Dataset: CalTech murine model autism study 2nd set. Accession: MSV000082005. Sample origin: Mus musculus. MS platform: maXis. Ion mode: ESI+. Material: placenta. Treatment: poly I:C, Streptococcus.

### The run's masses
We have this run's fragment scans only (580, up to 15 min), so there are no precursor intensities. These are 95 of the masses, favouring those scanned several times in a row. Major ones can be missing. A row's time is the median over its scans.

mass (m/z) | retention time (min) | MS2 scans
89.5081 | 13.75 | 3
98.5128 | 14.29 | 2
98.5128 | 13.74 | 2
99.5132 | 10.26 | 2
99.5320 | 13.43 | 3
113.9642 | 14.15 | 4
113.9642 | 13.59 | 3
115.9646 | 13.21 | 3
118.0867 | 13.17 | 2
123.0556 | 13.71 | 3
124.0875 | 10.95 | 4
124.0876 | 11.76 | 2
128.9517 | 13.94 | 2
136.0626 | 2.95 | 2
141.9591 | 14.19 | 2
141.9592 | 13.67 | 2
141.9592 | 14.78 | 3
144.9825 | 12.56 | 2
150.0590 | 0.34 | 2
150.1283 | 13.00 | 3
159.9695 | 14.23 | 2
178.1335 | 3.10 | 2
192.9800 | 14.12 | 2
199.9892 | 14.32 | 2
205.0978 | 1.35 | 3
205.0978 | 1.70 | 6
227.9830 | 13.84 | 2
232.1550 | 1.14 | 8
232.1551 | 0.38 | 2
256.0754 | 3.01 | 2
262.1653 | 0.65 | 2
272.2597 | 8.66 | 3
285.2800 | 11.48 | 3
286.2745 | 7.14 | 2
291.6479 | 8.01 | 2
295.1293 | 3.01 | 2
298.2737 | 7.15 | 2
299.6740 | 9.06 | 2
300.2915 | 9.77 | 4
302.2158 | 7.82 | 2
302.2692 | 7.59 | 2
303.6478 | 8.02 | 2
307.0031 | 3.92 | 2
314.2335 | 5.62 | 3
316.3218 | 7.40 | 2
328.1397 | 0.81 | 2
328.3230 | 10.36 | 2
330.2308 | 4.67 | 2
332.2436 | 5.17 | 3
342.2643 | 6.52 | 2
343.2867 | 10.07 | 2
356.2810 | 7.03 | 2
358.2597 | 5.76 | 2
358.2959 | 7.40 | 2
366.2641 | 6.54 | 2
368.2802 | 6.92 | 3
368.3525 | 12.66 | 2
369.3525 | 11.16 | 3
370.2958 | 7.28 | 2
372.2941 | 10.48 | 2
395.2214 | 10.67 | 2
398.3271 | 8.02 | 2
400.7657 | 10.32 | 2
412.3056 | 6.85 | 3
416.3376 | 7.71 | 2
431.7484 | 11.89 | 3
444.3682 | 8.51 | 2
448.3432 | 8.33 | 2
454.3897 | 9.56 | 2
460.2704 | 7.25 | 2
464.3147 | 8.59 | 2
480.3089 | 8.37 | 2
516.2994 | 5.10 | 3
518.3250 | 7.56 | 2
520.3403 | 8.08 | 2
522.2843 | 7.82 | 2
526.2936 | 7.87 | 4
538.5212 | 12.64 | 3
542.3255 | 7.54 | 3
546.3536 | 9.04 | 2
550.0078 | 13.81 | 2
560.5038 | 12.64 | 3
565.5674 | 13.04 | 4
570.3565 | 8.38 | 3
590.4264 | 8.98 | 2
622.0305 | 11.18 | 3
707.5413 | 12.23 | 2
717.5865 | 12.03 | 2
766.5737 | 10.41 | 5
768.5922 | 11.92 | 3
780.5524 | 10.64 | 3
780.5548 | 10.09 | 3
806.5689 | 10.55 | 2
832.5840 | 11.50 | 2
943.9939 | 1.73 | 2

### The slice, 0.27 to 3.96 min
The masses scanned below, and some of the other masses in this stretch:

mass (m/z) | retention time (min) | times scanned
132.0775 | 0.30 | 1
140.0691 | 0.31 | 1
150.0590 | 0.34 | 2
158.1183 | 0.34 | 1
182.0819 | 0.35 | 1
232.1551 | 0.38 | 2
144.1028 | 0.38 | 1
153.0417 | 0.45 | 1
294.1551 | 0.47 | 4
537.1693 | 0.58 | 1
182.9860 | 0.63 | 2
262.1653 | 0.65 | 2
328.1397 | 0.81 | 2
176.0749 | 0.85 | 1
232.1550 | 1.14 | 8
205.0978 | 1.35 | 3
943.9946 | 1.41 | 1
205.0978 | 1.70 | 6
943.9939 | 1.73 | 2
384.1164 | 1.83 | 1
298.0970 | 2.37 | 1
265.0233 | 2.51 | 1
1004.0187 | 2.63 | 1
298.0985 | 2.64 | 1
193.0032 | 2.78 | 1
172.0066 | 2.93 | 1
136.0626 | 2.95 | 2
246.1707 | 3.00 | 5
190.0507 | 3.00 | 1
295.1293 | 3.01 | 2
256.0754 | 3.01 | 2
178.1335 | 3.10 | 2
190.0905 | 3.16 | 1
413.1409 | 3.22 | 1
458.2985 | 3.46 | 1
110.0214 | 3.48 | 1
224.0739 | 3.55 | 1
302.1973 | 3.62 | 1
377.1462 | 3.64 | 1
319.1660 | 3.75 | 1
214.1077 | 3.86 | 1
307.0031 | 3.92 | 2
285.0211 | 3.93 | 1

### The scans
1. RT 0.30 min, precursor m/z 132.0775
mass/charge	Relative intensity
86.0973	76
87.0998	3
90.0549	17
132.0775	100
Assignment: The ion is C4H10N3O2+.

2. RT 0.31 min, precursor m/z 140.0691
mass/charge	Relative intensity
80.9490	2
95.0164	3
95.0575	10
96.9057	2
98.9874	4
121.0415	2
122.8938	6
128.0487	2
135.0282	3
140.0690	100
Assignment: Best ion formula, uncertain: C5H11NNaO2+. This ion alone may not settle the call.

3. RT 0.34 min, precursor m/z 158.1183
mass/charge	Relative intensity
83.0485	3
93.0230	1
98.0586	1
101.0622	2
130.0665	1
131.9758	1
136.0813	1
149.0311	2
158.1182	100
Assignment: Best ion formula, uncertain: C8H16NO2+.

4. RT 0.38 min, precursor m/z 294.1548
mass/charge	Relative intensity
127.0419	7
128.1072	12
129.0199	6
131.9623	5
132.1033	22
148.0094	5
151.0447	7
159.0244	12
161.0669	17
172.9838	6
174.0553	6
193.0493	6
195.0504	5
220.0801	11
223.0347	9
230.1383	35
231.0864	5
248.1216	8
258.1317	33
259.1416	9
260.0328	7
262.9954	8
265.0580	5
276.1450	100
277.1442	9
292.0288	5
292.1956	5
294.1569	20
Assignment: Likely formula C12H23NO7 ([M+H]+, ion C12H24NO7+).
Fragment ions: 128.1072 C7H14NO+ loss of C5H10O6; 129.0199 C5H5O4+; 132.1033 C6H14NO2+ loss of C6H10O5; 195.0504 C6H11O7+ loss of C6H13N; 230.1383 C11H20NO4+ loss of CH2O2 + H2O; 231.0864 C10H15O6+; 276.1450 C12H22NO6+ loss of H2O; 294.1569 C12H24NO7+ precursor

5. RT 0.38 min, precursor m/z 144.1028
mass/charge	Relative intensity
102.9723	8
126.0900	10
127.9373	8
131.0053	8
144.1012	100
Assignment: Best ion formula, uncertain: C7H14NO2+. A better scan would help confirm this.

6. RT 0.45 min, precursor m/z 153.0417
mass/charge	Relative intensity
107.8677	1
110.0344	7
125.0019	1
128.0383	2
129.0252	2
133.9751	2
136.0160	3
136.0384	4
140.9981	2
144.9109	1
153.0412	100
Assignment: Likely formula C5H4N4O2 ([M+H]+, ion C5H5N4O2+).
Ranked candidates for C5H4N4O2 [M+H]+: 0.49 Oxypurinol, O=c1nc2[nH][nH]cc-2c(=O)[nH]1; 0.03 7-hydroxy-1H-pyrazolo[5,4-d]pyrimidin-4-one, O=c1ncn(O)c2[nH]ncc12; 0.48 none of these
Fragment ions: 110.0344 C4H4N3O+ loss of HNCO; 153.0412 C5H5N4O2+ precursor

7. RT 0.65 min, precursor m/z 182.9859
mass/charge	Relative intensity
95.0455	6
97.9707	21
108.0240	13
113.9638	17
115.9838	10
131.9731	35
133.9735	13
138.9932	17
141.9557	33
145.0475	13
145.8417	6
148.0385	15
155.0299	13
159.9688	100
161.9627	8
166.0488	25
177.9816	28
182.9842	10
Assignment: Reads as inorganic or metal-containing ion.

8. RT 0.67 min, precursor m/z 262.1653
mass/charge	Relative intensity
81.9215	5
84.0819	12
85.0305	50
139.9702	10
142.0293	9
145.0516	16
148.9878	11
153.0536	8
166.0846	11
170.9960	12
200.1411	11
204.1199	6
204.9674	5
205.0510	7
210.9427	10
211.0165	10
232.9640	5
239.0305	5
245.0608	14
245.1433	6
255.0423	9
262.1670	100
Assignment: Best ion formula, uncertain: C12H24NO5+. A better scan would help confirm this.

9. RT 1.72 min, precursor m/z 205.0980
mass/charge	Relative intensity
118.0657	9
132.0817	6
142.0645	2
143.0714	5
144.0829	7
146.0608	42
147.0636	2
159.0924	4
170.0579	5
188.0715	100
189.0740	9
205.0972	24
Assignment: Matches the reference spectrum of Tryptophan. Formula C11H12N2O2, ion [M+H]+, structure NC(Cc1c[nH]c2ccccc12)C(=O)O. The spectrum does not separate it from O=C(O)CNCc1c[nH]c2ccccc12. Compound class: Organoheterocyclic compounds > Indoles and derivatives.
Fragment ions: 118.0657 C8H8N+ loss of C3H5NO2; 132.0817 C9H10N+ loss of C2H3NO2; 142.0645 C10H8N+ loss of CH5NO2; 146.0608 C9H8NO+ loss of C2H5NO; 159.0924 C10H11N2+ loss of CH2O2; 188.0715 C11H10NO2+ loss of NH3; 205.0972 C11H13N2O2+ precursor

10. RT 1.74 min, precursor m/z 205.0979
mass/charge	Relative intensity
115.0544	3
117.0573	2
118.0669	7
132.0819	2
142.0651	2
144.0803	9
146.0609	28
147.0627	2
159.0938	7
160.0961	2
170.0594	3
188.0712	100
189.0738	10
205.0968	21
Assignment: Tryptophan, C11H12N2O2, [M+H]+, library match (level 2). SMILES NC(Cc1c[nH]c2ccccc12)C(=O)O Ambiguous: O=C(O)CNCc1c[nH]c2ccccc12 fits too.
Fragment ions: 118.0669 C8H8N+ loss of C3H5NO2; 132.0819 C9H10N+ loss of C2H3NO2; 142.0651 C10H8N+ loss of CH5NO2; 144.0803 C10H10N+ loss of CH3NO2; 146.0609 C9H8NO+ loss of C2H5NO; 170.0594 C11H8NO+ loss of H2O + NH3; 188.0712 C11H10NO2+ loss of NH3; 205.0968 C11H13N2O2+ precursor

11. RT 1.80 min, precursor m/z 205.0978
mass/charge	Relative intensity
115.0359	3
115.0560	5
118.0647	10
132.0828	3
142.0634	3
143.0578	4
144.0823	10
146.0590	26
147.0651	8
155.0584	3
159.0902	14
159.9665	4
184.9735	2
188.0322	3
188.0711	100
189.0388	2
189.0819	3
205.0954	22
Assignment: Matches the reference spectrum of Tryptophan. Formula C11H12N2O2, ion [M+H]+, structure C(c1c[nH]c2ccccc12)C(N)C(=O)O. Ambiguous: O=C(O)CNCc1c[nH]c2ccccc12 fits too.
Fragment ions: 118.0647 C8H8N+ loss of C3H5NO2; 144.0823 C10H10N+ loss of CH3NO2; 188.0711 C11H10NO2+ loss of NH3

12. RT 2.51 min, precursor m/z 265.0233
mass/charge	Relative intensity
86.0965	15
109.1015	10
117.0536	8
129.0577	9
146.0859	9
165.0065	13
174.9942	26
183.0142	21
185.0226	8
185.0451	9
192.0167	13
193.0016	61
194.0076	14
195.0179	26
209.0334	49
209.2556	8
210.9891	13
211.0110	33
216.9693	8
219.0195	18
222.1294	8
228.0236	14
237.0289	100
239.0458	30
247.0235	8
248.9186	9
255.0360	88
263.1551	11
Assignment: Mass differences fit CO to 237.0289, CH2O2 to 219.0195.

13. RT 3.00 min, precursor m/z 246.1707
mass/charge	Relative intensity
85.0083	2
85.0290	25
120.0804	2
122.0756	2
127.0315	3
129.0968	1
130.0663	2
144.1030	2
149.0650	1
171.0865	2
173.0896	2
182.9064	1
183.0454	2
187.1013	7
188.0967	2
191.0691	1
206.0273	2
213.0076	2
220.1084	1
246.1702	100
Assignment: The ion is C12H24NO4+.
Fragment ions: 85.0290 C4H5O2+ loss of C8H19NO2; 120.0804 C8H10N+; 130.0663 C9H8N+; 144.1030 C7H14NO2+ loss of C5H10O2; 246.1702 C12H24NO4+ precursor

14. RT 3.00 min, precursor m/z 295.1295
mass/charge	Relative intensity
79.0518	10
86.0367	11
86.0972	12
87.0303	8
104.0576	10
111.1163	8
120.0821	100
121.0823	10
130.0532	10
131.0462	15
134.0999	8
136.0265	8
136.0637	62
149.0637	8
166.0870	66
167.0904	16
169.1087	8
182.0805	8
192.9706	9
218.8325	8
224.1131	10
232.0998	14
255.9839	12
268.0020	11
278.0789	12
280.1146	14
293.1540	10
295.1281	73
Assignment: Likely formula C14H18N2O5 ([M+H]+, ion C14H19N2O5+). Class: Carboxylic acids and derivatives.
Ranked candidates for C14H18N2O5 [M+H]+: 0.36 Glutamylphenylalanine, NC(CCC(=O)NC(Cc1ccccc1)C(=O)O)C(=O)O; 0.64 none of these
Fragment ions: 86.0972 C5H12N+; 111.1163 C8H15+ loss of C6H4N2O5; 120.0821 C8H10N+ loss of C6H9NO5; 131.0462 C4H7N2O3+ loss of C10H12O2; 166.0870 C9H12NO2+ loss of C5H7NO3; 182.0805 C9H12NO3+ loss of C5H7NO2; 295.1281 C14H19N2O5+ precursor

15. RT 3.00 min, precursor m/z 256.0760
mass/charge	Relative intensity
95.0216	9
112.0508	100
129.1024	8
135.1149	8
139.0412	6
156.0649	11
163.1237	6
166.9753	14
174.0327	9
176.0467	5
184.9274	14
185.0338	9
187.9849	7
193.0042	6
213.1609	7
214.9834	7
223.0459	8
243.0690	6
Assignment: Tentative formulas, best first: C10H14N3O3S+ 0.14.

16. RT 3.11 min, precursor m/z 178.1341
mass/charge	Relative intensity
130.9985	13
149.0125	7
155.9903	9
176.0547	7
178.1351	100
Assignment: Best ion formula, uncertain: C10H16N3+.

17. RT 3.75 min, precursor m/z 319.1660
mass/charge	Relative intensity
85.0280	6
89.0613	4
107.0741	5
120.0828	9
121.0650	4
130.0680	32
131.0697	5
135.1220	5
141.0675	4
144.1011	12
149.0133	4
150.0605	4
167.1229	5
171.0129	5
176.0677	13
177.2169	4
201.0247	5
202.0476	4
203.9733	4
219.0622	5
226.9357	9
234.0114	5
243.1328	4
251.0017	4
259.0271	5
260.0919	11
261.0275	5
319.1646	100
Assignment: Best ion formula, uncertain: C17H23N2O4+.

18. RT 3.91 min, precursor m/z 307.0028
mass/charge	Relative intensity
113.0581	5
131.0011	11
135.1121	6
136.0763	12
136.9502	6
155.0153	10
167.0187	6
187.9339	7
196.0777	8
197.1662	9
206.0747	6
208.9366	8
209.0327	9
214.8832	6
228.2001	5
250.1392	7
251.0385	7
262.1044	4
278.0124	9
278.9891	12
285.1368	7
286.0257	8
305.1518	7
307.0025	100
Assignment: The ion is C10H9ClN4NaO2S+. This ion alone may not settle the call.

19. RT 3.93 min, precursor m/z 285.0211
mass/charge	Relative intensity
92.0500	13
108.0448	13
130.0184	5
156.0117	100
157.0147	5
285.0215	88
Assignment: Sulfachloropyridazine, Nc1ccc(S(=O)(=O)Nc2ccc(Cl)nn2)cc1 or a close isomer (C10H9ClN4O2S, [M+H]+).
Ranked candidates for C10H9ClN4O2S [M+H]+: 0.46 Sulfachloropyridazine, Nc1ccc(S(=O)(=O)Nc2ccc(Cl)nn2)cc1; 0.04 Sulfaclozine, Nc1ccc(S(=O)(=O)Nc2cncc(Cl)n2)cc1; 0.50 none of these
Fragment ions: 92.0500 C6H6N+ loss of C4H4ClN3O2S; 108.0448 C6H6NO+ loss of C4H4ClN3OS; 156.0117 C6H6NO2S+ loss of C4H4ClN3; 285.0215 C10H10ClN4O2S+ precursor

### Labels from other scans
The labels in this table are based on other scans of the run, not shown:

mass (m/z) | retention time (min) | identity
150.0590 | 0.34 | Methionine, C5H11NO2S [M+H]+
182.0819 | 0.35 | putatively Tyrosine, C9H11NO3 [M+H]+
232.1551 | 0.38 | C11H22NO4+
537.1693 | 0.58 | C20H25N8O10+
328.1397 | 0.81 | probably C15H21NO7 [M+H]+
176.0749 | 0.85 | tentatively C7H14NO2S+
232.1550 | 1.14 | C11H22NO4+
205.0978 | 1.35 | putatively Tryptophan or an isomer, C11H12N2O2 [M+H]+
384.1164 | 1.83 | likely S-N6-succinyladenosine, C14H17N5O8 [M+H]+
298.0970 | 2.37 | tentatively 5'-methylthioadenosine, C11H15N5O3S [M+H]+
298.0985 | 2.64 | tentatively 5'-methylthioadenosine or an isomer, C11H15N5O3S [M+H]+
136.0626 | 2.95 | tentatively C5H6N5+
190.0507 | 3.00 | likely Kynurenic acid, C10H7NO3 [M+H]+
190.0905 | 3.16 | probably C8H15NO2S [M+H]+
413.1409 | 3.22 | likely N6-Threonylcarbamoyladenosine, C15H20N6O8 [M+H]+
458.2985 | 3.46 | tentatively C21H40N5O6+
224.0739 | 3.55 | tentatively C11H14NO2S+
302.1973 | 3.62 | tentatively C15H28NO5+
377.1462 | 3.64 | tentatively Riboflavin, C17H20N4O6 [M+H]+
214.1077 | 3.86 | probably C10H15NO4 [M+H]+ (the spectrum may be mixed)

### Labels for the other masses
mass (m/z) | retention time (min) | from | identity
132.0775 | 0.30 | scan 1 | probably C4H10N3O2+
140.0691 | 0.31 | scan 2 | tentatively C5H11NNaO2+
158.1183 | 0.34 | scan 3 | tentatively C8H16NO2+
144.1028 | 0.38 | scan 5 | tentatively C7H14NO2+
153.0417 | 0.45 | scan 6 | probably C5H4N4O2 [M+H]+
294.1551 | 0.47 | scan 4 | probably C12H23NO7 [M+H]+
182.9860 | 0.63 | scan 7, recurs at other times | probably an inorganic or metal-containing ion (perhaps background, or a peak's tail)
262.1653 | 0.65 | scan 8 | tentatively C12H24NO5+
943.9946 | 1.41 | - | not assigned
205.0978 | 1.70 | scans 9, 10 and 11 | putatively Tryptophan or an isomer, C11H12N2O2 [M+H]+
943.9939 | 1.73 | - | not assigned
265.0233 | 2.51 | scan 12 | not assigned
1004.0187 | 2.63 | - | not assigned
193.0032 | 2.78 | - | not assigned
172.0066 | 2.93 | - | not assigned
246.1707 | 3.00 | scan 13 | C12H24NO4+
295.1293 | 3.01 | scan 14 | probably C14H18N2O5 [M+H]+
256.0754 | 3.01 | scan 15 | not assigned
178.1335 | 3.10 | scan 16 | tentatively C10H16N3+
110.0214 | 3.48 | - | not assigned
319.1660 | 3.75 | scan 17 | tentatively C17H23N2O4+
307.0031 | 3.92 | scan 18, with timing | probably [M+Na]+ of the molecule that gives 285.0211 (Sulfachloropyridazine or an isomer), often an added standard
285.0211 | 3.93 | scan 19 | Sulfachloropyridazine or an isomer, C10H9ClN4O2S [M+H]+, often an added standard

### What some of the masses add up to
- At 3.93 min, 2 masses probably come from one molecule, Sulfachloropyridazine or an isomer (C10H9ClN4O2S), often an added standard: 285.0211 [M+H]+ and 307.0031 [M+Na]+.